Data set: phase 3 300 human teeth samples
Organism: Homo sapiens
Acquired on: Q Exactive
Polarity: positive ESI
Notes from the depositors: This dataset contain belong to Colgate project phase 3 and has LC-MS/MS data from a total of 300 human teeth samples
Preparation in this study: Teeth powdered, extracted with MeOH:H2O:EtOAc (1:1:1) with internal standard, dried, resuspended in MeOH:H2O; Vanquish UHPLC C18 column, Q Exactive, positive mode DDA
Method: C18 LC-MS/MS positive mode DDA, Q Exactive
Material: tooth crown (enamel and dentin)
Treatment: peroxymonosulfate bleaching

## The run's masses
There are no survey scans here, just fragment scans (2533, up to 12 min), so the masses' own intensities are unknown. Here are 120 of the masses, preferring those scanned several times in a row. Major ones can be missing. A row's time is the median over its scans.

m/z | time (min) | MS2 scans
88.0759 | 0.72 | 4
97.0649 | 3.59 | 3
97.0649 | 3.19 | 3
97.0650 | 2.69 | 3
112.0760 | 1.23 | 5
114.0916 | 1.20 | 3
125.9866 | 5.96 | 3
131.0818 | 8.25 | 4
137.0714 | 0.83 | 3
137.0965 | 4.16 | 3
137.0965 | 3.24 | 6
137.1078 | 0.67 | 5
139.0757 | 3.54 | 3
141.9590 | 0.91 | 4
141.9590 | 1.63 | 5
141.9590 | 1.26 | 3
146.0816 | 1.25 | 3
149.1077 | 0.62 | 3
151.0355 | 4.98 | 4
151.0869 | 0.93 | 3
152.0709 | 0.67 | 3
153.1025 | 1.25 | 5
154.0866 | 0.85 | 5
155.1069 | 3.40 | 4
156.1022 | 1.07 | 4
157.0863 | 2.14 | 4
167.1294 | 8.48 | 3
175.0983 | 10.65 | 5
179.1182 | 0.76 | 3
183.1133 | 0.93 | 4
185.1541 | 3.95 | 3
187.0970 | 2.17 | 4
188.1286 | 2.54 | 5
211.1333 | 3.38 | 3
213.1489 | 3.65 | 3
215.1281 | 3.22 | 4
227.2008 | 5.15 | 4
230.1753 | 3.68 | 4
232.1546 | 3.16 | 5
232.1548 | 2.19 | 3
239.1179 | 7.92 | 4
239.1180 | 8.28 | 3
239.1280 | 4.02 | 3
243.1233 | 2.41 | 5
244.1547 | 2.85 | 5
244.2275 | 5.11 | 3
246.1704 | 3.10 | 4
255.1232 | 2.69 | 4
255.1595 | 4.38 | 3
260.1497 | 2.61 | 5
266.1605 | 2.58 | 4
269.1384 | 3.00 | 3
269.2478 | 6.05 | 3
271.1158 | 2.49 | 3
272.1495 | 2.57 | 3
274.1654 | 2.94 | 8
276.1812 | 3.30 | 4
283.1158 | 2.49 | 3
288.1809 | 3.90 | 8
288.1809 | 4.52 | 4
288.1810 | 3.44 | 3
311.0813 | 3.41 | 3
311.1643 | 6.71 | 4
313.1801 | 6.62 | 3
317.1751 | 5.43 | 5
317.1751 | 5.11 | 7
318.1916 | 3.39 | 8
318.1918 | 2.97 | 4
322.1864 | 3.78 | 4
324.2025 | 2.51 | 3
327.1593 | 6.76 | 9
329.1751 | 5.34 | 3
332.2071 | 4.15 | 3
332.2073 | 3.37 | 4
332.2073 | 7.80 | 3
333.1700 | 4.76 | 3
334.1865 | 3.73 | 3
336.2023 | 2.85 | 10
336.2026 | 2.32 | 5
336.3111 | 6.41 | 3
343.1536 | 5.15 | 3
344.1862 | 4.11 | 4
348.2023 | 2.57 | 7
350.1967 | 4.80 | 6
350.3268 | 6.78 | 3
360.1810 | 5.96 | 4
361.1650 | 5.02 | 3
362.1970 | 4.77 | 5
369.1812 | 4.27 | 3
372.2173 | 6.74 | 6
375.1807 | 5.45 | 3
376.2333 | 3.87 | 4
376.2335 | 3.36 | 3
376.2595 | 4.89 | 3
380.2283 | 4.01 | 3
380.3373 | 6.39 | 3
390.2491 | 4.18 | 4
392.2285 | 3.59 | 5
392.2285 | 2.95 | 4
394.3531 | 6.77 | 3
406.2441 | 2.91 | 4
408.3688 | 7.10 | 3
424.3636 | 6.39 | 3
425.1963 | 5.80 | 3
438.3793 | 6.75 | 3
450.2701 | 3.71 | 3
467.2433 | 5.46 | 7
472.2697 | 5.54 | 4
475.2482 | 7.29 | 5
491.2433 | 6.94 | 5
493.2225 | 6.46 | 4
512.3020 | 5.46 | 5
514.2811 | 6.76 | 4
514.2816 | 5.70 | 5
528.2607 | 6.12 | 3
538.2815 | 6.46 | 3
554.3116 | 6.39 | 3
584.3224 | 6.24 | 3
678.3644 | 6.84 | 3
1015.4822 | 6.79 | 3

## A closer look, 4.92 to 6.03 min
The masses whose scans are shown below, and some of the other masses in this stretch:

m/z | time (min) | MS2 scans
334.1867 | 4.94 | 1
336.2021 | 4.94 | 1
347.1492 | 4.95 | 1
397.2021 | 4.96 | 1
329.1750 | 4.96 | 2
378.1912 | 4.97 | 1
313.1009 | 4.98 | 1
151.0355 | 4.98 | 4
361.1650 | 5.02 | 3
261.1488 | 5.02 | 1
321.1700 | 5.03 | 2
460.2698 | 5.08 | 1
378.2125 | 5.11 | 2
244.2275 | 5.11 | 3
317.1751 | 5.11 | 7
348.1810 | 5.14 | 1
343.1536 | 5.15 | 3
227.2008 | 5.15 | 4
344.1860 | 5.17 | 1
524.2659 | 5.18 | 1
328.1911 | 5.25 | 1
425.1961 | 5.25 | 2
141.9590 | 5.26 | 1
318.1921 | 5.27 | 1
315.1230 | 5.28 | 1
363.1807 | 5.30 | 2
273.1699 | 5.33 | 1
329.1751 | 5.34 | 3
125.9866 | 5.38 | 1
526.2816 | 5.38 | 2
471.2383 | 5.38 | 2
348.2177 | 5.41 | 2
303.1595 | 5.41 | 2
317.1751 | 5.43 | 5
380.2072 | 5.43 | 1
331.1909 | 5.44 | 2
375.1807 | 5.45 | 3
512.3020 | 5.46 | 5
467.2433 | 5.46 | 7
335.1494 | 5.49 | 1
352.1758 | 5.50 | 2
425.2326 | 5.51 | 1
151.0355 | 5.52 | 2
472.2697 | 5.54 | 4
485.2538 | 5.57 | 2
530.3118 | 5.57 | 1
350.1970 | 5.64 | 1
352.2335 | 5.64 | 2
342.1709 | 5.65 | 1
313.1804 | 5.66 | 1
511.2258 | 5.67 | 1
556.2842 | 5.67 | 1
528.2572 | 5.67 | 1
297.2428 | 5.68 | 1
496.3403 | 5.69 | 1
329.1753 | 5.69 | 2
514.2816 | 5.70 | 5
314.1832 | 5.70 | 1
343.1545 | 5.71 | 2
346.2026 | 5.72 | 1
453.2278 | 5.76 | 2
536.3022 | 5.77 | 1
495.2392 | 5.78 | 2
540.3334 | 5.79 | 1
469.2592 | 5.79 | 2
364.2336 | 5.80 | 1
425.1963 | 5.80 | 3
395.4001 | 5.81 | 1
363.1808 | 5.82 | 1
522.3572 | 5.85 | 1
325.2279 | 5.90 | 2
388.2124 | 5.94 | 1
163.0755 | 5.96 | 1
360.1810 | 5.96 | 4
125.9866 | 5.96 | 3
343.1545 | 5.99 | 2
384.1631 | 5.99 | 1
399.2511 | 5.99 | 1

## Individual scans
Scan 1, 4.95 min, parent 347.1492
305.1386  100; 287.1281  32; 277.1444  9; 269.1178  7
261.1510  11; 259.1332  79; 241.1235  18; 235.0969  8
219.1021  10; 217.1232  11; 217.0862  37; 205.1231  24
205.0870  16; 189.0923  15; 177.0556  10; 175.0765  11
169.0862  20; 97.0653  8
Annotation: The ion is C19H23O6+. (p = 1.00).
Peak assignments:
  m/z 97.0653 C6H9O+
  m/z 169.0862 C9H13O3+
  m/z 175.0765 C11H11O2+
  m/z 177.0556 C10H9O3+
  m/z 189.0923 C12H13O2+
  m/z 205.0870 C12H13O3+
  m/z 205.1231 C13H17O2+
  m/z 217.0862 C13H13O3+
  m/z 217.1232 C14H17O2+
  m/z 219.1021 C13H15O3+
  m/z 235.0969 C13H15O4+
  m/z 241.1235 C16H17O2+
  m/z 259.1332 C16H19O3+ loss of C3H4O3
  m/z 269.1178 C17H17O3+ loss of C2H6O3
  m/z 277.1444 C16H21O4+ loss of C3H2O2
  m/z 287.1281 C17H19O4+ loss of C2H4O2
  m/z 305.1386 C17H21O5+ loss of C2H2O

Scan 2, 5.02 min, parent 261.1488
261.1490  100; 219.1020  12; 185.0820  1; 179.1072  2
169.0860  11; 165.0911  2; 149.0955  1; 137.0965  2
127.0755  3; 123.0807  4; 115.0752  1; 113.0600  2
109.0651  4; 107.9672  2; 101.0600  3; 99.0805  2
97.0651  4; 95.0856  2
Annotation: The ion is C16H21O3+. (p = 1.00).
Peak assignments:
  m/z 95.0856 C7H11+
  m/z 97.0651 C6H9O+
  m/z 99.0805 C6H11O+
  m/z 101.0600 C5H9O2+
  m/z 109.0651 C7H9O+
  m/z 113.0600 C6H9O2+
  m/z 115.0752 C6H11O2+
  m/z 127.0755 C7H11O2+
  m/z 137.0965 C9H13O+
  m/z 165.0911 C10H13O2+ loss of C6H8O
  m/z 169.0860 C9H13O3+ loss of C7H8
  m/z 179.1072 C11H15O2+ loss of C5H6O
  m/z 219.1020 C13H15O3+ loss of C3H6
  m/z 261.1490 C16H21O3+ precursor

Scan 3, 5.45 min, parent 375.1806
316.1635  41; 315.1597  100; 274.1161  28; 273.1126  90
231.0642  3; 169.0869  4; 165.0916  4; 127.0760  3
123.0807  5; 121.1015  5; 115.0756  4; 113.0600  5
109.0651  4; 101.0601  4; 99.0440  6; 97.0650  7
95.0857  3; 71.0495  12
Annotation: Likely formula C21H26O6 ([M+H]+, ion C21H27O6+). (p = 0.96).
Peak assignments:
  m/z 71.0495 C4H7O+
  m/z 97.0650 C6H9O+
  m/z 99.0440 C5H7O2+
  m/z 101.0601 C5H9O2+
  m/z 109.0651 C7H9O+
  m/z 113.0600 C6H9O2+
  m/z 115.0756 C6H11O2+
  m/z 121.1015 C9H13+
  m/z 165.0916 C10H13O2+
  m/z 273.1126 C16H17O4+
  m/z 315.1597 C19H23O4+ loss of C2H4O2

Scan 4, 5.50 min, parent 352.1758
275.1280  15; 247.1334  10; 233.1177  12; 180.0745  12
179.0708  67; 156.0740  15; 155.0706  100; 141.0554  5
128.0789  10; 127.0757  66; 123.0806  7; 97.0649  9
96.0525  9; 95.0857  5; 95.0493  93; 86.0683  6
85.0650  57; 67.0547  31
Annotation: Likely formula C18H22O6 ([M+NH4]+, ion C18H26NO6+). (p = 0.96).
Peak assignments:
  m/z 67.0547 C5H7+
  m/z 85.0650 C5H9O+
  m/z 95.0493 C6H7O+
  m/z 95.0857 C7H11+
  m/z 97.0649 C6H9O+
  m/z 127.0757 C7H11O2+
  m/z 141.0554 C7H9O3+
  m/z 155.0706 C8H11O3+
  m/z 179.0708 C10H11O3+
  m/z 233.1177 C14H17O3+
  m/z 247.1334 C15H19O3+
  m/z 275.1280 C16H19O4+ loss of C2H7NO2

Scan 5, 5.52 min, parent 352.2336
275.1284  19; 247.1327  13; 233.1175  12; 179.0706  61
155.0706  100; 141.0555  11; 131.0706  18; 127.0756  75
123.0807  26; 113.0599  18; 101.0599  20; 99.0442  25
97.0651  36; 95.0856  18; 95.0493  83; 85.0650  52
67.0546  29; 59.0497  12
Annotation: Likely formula C16H30O7 ([M+NH4]+, ion C16H34NO7+). (p = 0.97).
Peak assignments:
  m/z 59.0497 C3H7O+
  m/z 67.0546 C5H7+
  m/z 85.0650 C5H9O+
  m/z 95.0493 C6H7O+
  m/z 95.0856 C7H11+
  m/z 97.0651 C6H9O+
  m/z 99.0442 C5H7O2+
  m/z 101.0599 C5H9O2+
  m/z 113.0599 C6H9O2+
  m/z 127.0756 C7H11O2+
  m/z 131.0706 C6H11O3+
  m/z 141.0555 C7H9O3+
  m/z 155.0706 C8H11O3+
  m/z 179.0706 C10H11O3+

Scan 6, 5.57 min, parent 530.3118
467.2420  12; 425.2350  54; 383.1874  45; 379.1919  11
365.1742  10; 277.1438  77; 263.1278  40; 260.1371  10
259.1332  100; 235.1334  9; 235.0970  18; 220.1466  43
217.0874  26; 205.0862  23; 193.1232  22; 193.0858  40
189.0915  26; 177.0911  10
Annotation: Likely formula C30H40O7 ([M+NH4]+, ion C30H44NO7+). (p = 0.90).
Peak assignments:
  m/z 177.0911 C11H13O2+
  m/z 189.0915 C12H13O2+
  m/z 193.0858 C11H13O3+
  m/z 193.1232 C12H17O2+
  m/z 205.0862 C12H13O3+
  m/z 217.0874 C13H13O3+
  m/z 220.1466 C14H20O2+•
  m/z 235.0970 C13H15O4+
  m/z 235.1334 C14H19O3+
  m/z 259.1332 C16H19O3+
  m/z 263.1278 C15H19O4+
  m/z 277.1438 C16H21O4+
  m/z 383.1874 C23H27O5+
  m/z 425.2350 C26H33O5+

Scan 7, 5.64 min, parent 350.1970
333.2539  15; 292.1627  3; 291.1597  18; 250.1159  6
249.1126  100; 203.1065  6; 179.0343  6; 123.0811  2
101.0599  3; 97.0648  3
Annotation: Likely formula C19H24O5 ([M+NH4]+, ion C19H28NO5+). (p = 0.93). Likely class: Coumarins and derivatives.
Peak assignments:
  m/z 179.0343 C9H7O4+
  m/z 203.1065 C13H15O2+
  m/z 249.1126 C14H17O4+
  m/z 291.1597 C17H23O4+ loss of C2H5NO

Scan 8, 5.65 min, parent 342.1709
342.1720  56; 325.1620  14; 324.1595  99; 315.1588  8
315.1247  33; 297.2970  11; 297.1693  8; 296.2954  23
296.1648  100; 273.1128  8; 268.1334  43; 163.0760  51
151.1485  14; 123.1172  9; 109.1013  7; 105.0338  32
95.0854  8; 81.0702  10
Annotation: The ion is C20H24NO4+. (p = 1.00).
Peak assignments:
  m/z 81.0702 C6H9+
  m/z 95.0854 C7H11+
  m/z 105.0338 C7H5O+
  m/z 109.1013 C8H13+
  m/z 123.1172 C9H15+
  m/z 151.1485 C11H19+
  m/z 163.0760 C10H11O2+
  m/z 268.1334 C17H18NO2+ loss of C3H6O2
  m/z 273.1128 C16H17O4+ loss of C4H7N
  m/z 296.1648 C19H22NO2+ loss of CH2O2
  m/z 315.1588 C19H23O4+ loss of HCN
  m/z 324.1595 C20H22NO3+ loss of H2O
  m/z 342.1720 C20H24NO4+ precursor

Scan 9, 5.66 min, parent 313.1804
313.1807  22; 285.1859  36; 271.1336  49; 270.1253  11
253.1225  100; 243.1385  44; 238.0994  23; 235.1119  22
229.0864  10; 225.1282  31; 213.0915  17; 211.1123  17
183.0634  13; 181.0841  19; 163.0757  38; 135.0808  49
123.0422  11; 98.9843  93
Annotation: Likely formula C20H24O3 ([M+H]+, ion C20H25O3+). (p = 0.93).
Peak assignments:
  m/z 135.0808 C9H11O+
  m/z 163.0757 C10H11O2+
  m/z 211.1123 C15H15O+
  m/z 213.0915 C14H13O2+
  m/z 225.1282 C16H17O+ loss of C4H8O2
  m/z 229.0864 C14H13O3+ loss of C6H12
  m/z 235.1119 C17H15O+
  m/z 238.0994 C16H14O2+•
  m/z 243.1385 C16H19O2+ loss of C4H6O
  m/z 253.1225 C17H17O2+ loss of C3H8O
  m/z 270.1253 C17H18O3+•
  m/z 271.1336 C17H19O3+ loss of C3H6
  m/z 285.1859 C19H25O2+ loss of CO
  m/z 313.1807 C20H25O3+ precursor

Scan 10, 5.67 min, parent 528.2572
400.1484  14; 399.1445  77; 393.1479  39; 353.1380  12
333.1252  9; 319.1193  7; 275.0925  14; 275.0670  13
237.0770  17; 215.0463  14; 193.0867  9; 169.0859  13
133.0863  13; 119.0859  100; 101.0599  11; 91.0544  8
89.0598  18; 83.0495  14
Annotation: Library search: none. Formula: undetermined. By mass alone: 133.0863 C6H13O3+, 119.0859 C9H11+, 101.0599 C5H9O2+, 91.0544 C7H7+, 89.0598 C4H9O2+, 83.0495 C5H7O+. Commonly read as 89.0598 (polyethylene glycol unit), though other structures fit.

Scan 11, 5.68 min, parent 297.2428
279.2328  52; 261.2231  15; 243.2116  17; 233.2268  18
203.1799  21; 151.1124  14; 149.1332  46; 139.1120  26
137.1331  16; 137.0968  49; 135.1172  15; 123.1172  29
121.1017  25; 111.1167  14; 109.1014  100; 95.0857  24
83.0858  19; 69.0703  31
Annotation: The ion is C18H33O3+. (p = 1.00).
Peak assignments:
  m/z 69.0703 C5H9+
  m/z 83.0858 C6H11+
  m/z 95.0857 C7H11+
  m/z 109.1014 C8H13+
  m/z 111.1167 C8H15+
  m/z 121.1017 C9H13+
  m/z 123.1172 C9H15+
  m/z 135.1172 C10H15+
  m/z 137.0968 C9H13O+
  m/z 137.1331 C10H17+
  m/z 139.1120 C9H15O+
  m/z 149.1332 C11H17+
  m/z 151.1124 C10H15O+
  m/z 203.1799 C15H23+
  m/z 233.2268 C17H29+ loss of CH2O2 + H2O
  m/z 243.2116 C18H27+ loss of 3 H2O
  m/z 261.2231 C18H29O+ loss of 2 H2O
  m/z 279.2328 C18H31O2+ loss of H2O

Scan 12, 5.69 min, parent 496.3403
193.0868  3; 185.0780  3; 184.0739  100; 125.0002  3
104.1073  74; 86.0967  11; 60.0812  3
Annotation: [M+H]+ of LPC 16:0, C24H50NO7P (rule-based lipid annotation).
Peak assignments:
  m/z 86.0967 C5H12N+
  m/z 104.1073 C5H14NO+
  m/z 184.0739 C5H15NO4P+

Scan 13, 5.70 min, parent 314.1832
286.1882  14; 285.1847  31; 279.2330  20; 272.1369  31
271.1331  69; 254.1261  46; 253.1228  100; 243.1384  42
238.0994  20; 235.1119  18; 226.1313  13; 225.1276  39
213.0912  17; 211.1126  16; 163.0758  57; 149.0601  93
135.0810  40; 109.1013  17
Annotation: Likely formula C20H24O3 ([M+H]+, ion C20H25O3+). The selected precursor is its M+1 isotope peak. (p = 0.72)

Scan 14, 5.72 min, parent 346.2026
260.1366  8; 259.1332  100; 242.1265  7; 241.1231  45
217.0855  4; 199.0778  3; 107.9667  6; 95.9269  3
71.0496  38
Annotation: Ion formula probably C20H28NO4+. (p = 0.62).
Chance of each structure for C20H24O4 [M+NH4]+:
  (4-butanoyloxy-2,3-dimethylnaphthalen-1-yl) butanoate, CCCC(=O)Oc1c(C)c(C)c(OC(=O)CCC)c2ccccc12 (0.07)
  Cc1c(C)c(OC(=O)C(C)C)c2ccccc2c1OC(=O)C(C)C (0.06)
  CCc1cc(OC(=O)C(C)C)c2ccccc2c1OC(=O)C(C)C (0.03)
  something else (0.84)
Peak assignments:
  m/z 71.0496 C4H7O+
  m/z 241.1231 C16H17O2+
  m/z 259.1332 C16H19O3+ loss of C4H9NO

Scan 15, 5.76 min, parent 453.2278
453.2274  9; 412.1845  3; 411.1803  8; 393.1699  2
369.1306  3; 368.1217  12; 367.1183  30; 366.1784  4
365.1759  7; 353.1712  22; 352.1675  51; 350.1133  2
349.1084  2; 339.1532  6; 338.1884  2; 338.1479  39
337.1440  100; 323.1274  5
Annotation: Likely formula C27H32O6 ([M+H]+, ion C27H33O6+). (p = 0.89).
Peak assignments:
  m/z 323.1274 C20H19O4+
  m/z 337.1440 C21H21O4+
  m/z 352.1675 C22H24O4+•
  m/z 365.1759 C23H25O4+ loss of C4H8O2
  m/z 367.1183 C21H19O6+ loss of C6H14
  m/z 411.1803 C24H27O6+ loss of C3H6
  m/z 453.2274 C27H33O6+ precursor

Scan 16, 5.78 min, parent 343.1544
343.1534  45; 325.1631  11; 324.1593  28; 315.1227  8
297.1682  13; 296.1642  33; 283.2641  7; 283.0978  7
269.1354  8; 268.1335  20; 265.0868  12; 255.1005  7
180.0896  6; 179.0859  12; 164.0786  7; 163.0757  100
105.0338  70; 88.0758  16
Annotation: [M+H]+ of C20H22O5; probably Di(propylene glycol) dibenzoate, CC(COCC(C)OC(=O)c1ccccc1)OC(=O)c1ccccc1 or a near isomer. A better scan would help confirm this. (p = 0.75).
Chance of each structure for C20H22O5 [M+H]+:
  Di(propylene glycol) dibenzoate, CC(COCC(C)OC(=O)c1ccccc1)OC(=O)c1ccccc1 (0.45)
  2-(2-benzoyloxypropoxy)propyl benzoate, CC(COC(=O)c1ccccc1)OCC(C)OC(=O)c1ccccc1 (0.16)
  3-(3-benzoyloxypropoxy)propyl benzoate, O=C(OCCCOCCCOC(=O)c1ccccc1)c1ccccc1 (0.07)
  1-(1-benzoyloxypropoxy)propyl benzoate, CCC(OC(=O)c1ccccc1)OC(CC)OC(=O)c1ccccc1 (0.05)
  something else (0.27)
Peak assignments:
  m/z 105.0338 C7H5O+
  m/z 163.0757 C10H11O2+
  m/z 179.0859 C14H11+
  m/z 265.0868 C17H13O3+
  m/z 283.0978 C17H15O4+ loss of C3H8O
  m/z 315.1227 C18H19O5+ loss of C2H4
  m/z 343.1534 C20H23O5+ precursor

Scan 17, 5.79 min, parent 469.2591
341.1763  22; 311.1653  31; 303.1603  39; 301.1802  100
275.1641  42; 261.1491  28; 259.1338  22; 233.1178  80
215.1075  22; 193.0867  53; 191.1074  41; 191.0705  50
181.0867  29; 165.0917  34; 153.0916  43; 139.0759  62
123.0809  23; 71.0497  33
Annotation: Likely formula C28H36O6 ([M+H]+, ion C28H37O6+). A better scan would help confirm this. (p = 0.76).
Peak assignments:
  m/z 71.0497 C4H7O+
  m/z 139.0759 C8H11O2+
  m/z 153.0916 C9H13O2+
  m/z 165.0917 C10H13O2+
  m/z 181.0867 C10H13O3+
  m/z 191.0705 C11H11O3+
  m/z 191.1074 C12H15O2+
  m/z 193.0867 C11H13O3+
  m/z 215.1075 C14H15O2+
  m/z 233.1178 C14H17O3+
  m/z 259.1338 C16H19O3+
  m/z 261.1491 C16H21O3+
  m/z 275.1641 C17H23O3+
  m/z 301.1802 C19H25O3+
  m/z 303.1603 C18H23O4+
  m/z 311.1653 C20H23O3+
  m/z 341.1763 C21H25O4+

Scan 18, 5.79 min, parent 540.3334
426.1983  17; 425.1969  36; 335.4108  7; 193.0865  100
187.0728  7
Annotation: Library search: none. Candidate ion formulas, none certain: C27H51NNaO6S+ 0.12.

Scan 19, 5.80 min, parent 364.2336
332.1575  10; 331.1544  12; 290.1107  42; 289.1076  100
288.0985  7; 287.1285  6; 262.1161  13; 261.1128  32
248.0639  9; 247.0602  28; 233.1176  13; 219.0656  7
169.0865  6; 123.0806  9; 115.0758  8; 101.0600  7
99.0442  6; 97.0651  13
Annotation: Ion formula probably C17H34NO7+. A better scan would help confirm this. Much of the strong signal is not assigned to this ion.

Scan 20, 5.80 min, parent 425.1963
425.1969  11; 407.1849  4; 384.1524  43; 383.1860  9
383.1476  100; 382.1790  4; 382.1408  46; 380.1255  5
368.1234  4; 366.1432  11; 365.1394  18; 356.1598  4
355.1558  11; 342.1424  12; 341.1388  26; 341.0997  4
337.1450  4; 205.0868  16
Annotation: Ion formula probably C25H29O6+.

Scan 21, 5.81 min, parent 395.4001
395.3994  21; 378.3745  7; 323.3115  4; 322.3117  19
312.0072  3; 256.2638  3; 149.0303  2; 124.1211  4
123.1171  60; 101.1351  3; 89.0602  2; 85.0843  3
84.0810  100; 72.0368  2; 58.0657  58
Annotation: Tentatively N-(2,2,6,6-tetramethylpiperidin-4-yl)hexadecanamide, CCCCCCCCCCCCCCCC(=O)NC1CC(C)(C)NC(C)(C)C1 or a related isomer (C25H50N2O, [M+H]+). (p = 0.70). Likely class: Fatty Acyls.
Peak assignments:
  m/z 58.0657 C3H8N+
  m/z 84.0810 C5H10N+
  m/z 123.1171 C9H15+
  m/z 322.3117 C21H40NO+ loss of C4H11N
  m/z 378.3745 C25H48NO+ loss of NH3
  m/z 395.3994 C25H51N2O+ precursor

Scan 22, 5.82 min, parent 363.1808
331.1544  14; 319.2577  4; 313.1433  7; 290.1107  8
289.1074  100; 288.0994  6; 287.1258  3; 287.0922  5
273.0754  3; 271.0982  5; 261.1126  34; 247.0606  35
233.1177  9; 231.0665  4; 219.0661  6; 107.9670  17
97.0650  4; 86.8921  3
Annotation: Likely formula C20H26O6 ([M+H]+, ion C20H27O6+). (p = 0.96).
Peak assignments:
  m/z 97.0650 C6H9O+
  m/z 219.0661 C12H11O4+
  m/z 233.1177 C14H17O3+
  m/z 247.0606 C13H11O5+
  m/z 261.1126 C15H17O4+
  m/z 289.1074 C16H17O5+ loss of C4H10O
  m/z 313.1433 C19H21O4+
  m/z 331.1544 C19H23O5+ loss of CH4O

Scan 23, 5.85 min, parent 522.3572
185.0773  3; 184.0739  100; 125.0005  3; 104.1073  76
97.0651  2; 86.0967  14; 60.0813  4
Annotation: Fragments are those of a lysophosphatidylcholine. Mass fits LPC 18:1, C26H52NO7P, as [M+H]+.
Peak assignments:
  m/z 86.0967 C5H12N+
  m/z 104.1073 C5H14NO+
  m/z 184.0739 C5H15NO4P+

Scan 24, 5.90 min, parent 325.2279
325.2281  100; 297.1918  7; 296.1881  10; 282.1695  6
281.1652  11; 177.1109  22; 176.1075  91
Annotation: The ion is C21H29N2O+. (p = 0.98). Likely class: Benzene and substituted derivatives. A better scan would help confirm this.
Peak assignments:
  m/z 176.1075 C11H14NO+
  m/z 281.1652 C18H21N2O+ loss of C3H8
  m/z 296.1881 C19H24N2O+•
  m/z 325.2281 C21H29N2O+ precursor

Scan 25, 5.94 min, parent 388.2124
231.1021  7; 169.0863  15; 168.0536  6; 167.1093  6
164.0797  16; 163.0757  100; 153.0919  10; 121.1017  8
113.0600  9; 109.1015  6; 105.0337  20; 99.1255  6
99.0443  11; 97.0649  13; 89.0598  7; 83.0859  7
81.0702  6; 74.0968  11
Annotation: Ion formula probably C22H30NO5+. (p = 0.90).
Peak assignments:
  m/z 81.0702 C6H9+
  m/z 83.0859 C6H11+
  m/z 97.0649 C6H9O+
  m/z 99.0443 C5H7O2+
  m/z 105.0337 C7H5O+
  m/z 109.1015 C8H13+
  m/z 113.0600 C6H9O2+
  m/z 121.1017 C9H13+
  m/z 153.0919 C9H13O2+
  m/z 163.0757 C10H11O2+
  m/z 169.0863 C9H13O3+
  m/z 231.1021 C14H15O3+

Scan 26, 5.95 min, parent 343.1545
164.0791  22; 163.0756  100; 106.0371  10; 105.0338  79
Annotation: Tentatively Di(propylene glycol) dibenzoate, CC(COCC(C)OC(=O)c1ccccc1)OC(=O)c1ccccc1 (C20H22O5, [M+H]+). (p = 0.61). Likely class: Benzene and substituted derivatives.
Chance of each structure for C20H22O5 [M+H]+:
  Di(propylene glycol) dibenzoate, CC(COCC(C)OC(=O)c1ccccc1)OC(=O)c1ccccc1 (0.61)
  2-(2-benzoyloxypropoxy)propyl benzoate, CC(COC(=O)c1ccccc1)OCC(C)OC(=O)c1ccccc1 (0.11)
  3-(3-benzoyloxypropoxy)propyl benzoate, O=C(OCCCOCCCOC(=O)c1ccccc1)c1ccccc1 (0.10)
  2-(1-benzoyloxypropan-2-yloxy)propyl benzoate, CC(COC(=O)c1ccccc1)OC(C)COC(=O)c1ccccc1 (0.09)
  something else (0.09)
Peak assignments:
  m/z 105.0338 C7H5O+
  m/z 163.0756 C10H11O2+

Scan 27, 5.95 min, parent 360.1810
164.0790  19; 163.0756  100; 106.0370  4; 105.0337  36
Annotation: Appears at about the same time as scan 26, and together they fit one molecule, C20H22O5, as [M+H]+ there and [M+NH4]+ here. Tentatively Di(propylene glycol) dibenzoate, CC(COCC(C)OC(=O)c1ccccc1)OC(=O)c1ccccc1 (C20H22O5, [M+NH4]+). (p = 0.63). Likely class: Benzene and substituted derivatives.
Chance of each structure for C20H22O5 [M+NH4]+:
  Di(propylene glycol) dibenzoate, CC(COCC(C)OC(=O)c1ccccc1)OC(=O)c1ccccc1 (0.63)
  2-(2-benzoyloxypropoxy)propyl benzoate, CC(COC(=O)c1ccccc1)OCC(C)OC(=O)c1ccccc1 (0.14)
  2-(1-benzoyloxypropan-2-yloxy)propyl benzoate, CC(COC(=O)c1ccccc1)OC(C)COC(=O)c1ccccc1 (0.06)
  3-(3-benzoyloxypropoxy)propyl benzoate, O=C(OCCCOCCCOC(=O)c1ccccc1)c1ccccc1 (0.04)
  something else (0.13)
Peak assignments:
  m/z 105.0337 C7H5O+
  m/z 163.0756 C10H11O2+

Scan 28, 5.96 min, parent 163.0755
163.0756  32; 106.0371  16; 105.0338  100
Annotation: The ion is C10H11O2+. May be an in-source fragment. (p = 1.00).
Peak assignments:
  m/z 105.0338 C7H5O+ loss of C3H6O
  m/z 163.0756 C10H11O2+ precursor

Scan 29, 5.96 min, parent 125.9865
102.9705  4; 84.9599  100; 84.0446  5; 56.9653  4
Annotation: Probably not a sample metabolite as such: calcium adduct ion, CaC3H4NO2+. (p = 0.65)

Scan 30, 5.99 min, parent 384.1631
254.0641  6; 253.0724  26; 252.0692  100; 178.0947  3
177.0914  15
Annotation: Likely formula C22H25NO3S ([M+H]+, ion C22H26NO3S+). (p = 0.90).
Peak assignments:
  m/z 177.0914 C11H13O2+
  m/z 252.0692 C12H14NO3S+
  m/z 254.0641 C15H12NOS+

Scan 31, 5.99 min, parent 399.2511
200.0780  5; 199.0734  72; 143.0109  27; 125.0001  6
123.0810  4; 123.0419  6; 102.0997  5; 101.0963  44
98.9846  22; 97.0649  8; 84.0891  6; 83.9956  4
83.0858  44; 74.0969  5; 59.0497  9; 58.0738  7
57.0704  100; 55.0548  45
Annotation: Putatively Tri(butoxyethyl)phosphate (C18H39O7P, [M+H]+): CCCCOCCOP(=O)(OCCOCCCC)OCCOCCCC. Belongs to Organic acids and derivatives > Organic phosphoric acids and derivatives.
Peak assignments:
  m/z 55.0548 C4H7+
  m/z 57.0704 C4H9+
  m/z 59.0497 C3H7O+
  m/z 83.0858 C6H11+
  m/z 98.9846 H4O4P+
  m/z 101.0963 C6H13O+
  m/z 125.0001 C2H6O4P+
  m/z 143.0109 C2H8O5P+
  m/z 199.0734 C6H16O5P+

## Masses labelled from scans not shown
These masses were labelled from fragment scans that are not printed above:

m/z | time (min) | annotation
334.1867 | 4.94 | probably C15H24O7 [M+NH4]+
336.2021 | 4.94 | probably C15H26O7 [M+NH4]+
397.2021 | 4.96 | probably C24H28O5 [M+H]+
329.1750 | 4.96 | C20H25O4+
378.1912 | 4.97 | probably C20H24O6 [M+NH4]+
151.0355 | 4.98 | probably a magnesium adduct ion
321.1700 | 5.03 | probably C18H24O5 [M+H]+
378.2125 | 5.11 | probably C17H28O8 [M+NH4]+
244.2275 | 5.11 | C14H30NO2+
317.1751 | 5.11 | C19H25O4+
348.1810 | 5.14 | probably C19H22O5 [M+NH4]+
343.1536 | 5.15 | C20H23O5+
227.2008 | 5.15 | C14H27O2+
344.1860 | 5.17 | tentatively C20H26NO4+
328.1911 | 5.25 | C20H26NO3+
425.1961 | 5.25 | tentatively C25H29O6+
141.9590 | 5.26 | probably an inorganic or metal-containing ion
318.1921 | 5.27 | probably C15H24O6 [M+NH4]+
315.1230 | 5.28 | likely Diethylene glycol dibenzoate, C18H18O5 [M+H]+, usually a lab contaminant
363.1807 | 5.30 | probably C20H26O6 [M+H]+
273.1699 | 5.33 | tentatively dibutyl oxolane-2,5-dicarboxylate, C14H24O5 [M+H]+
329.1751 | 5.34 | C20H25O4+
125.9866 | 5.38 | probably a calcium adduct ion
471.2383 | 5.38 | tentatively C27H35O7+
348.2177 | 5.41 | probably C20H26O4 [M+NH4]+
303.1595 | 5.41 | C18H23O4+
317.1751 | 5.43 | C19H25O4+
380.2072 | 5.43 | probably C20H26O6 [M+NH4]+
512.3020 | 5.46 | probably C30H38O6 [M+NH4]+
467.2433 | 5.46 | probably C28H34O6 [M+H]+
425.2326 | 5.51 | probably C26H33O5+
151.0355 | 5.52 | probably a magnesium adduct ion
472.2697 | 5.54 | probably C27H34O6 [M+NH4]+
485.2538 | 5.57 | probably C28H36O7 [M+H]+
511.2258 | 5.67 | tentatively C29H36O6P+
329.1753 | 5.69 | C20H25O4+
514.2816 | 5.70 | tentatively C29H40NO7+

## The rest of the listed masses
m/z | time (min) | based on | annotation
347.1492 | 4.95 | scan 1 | C19H23O6+
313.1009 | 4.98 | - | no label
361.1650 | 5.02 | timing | probably [M+H]+ of the molecule that gives 378.1912 (C20H24O6)
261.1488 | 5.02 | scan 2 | C16H21O3+
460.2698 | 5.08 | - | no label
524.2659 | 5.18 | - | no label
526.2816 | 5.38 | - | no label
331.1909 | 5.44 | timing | probably [M+H]+ of the molecule that gives 348.2177 (C20H26O4)
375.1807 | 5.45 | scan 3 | probably C21H26O6 [M+H]+
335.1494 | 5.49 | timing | probably [M+H]+ of the molecule that gives 352.1758 (C18H22O6)
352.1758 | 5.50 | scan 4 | probably C18H22O6 [M+NH4]+
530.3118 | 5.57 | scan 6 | probably C30H40O7 [M+NH4]+
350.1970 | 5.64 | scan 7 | probably C19H24O5 [M+NH4]+
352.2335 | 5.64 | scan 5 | probably C16H30O7 [M+NH4]+
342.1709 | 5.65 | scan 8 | C20H24NO4+
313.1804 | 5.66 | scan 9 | probably C20H24O3 [M+H]+
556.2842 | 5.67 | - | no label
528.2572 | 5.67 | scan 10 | no label
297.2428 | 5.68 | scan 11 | C18H33O3+
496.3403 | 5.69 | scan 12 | LPC 16:0, C24H50NO7P [M+H]+
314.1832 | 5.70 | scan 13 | perhaps an isotope peak of C20H25O3+
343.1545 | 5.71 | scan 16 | likely Di(propylene glycol) dibenzoate or an isomer, C20H22O5 [M+H]+, usually a lab contaminant
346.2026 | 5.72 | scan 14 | tentatively C20H28NO4+
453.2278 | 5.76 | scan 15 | probably C27H32O6 [M+H]+
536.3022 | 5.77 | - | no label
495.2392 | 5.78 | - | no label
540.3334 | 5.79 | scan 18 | no label
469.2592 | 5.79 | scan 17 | probably C28H36O6 [M+H]+
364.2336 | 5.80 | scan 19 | tentatively C17H34NO7+ (the spectrum may be mixed)
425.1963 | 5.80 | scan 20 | tentatively C25H29O6+
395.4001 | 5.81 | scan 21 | tentatively N-(2,2,6,6-tetramethylpiperidin-4-yl)hexadecanamide or an isomer, C25H50N2O [M+H]+, usually a lab contaminant
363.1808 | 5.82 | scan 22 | probably C20H26O6 [M+H]+
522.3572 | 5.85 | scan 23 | LPC 18:1, C26H52NO7P [M+H]+
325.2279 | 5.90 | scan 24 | probably C21H29N2O+
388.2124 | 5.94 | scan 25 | tentatively C22H30NO5+
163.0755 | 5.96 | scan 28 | C10H11O2+
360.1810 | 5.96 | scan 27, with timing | probably [M+NH4]+ of the molecule that gives 343.1545 (tentatively Di(propylene glycol) dibenzoate), usually a lab contaminant
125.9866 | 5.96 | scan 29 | probably a calcium adduct ion
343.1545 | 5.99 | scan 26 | tentatively Di(propylene glycol) dibenzoate, C20H22O5 [M+H]+, usually a lab contaminant
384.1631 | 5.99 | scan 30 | probably C22H25NO3S [M+H]+
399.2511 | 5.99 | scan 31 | putatively Tri(butoxyethyl)phosphate, C18H39O7P [M+H]+, usually a lab contaminant

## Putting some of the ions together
- At 4.97 min, 2 masses probably come from one molecule, C20H24O6: 378.1912 [M+NH4]+ and 361.1650 [M+H]+.
- At 5.41 min, 2 masses probably come from one molecule, C20H26O4: 348.2177 [M+NH4]+ and 331.1909 [M+H]+.
- At 5.50 min, 2 masses probably come from one molecule, C18H22O6: 352.1758 [M+NH4]+ and 335.1494 [M+H]+.
- At 5.99 min, 2 masses probably come from one molecule, tentatively Di(propylene glycol) dibenzoate (C20H22O5), usually a lab contaminant: 343.1545 [M+H]+ and 360.1810 [M+NH4]+.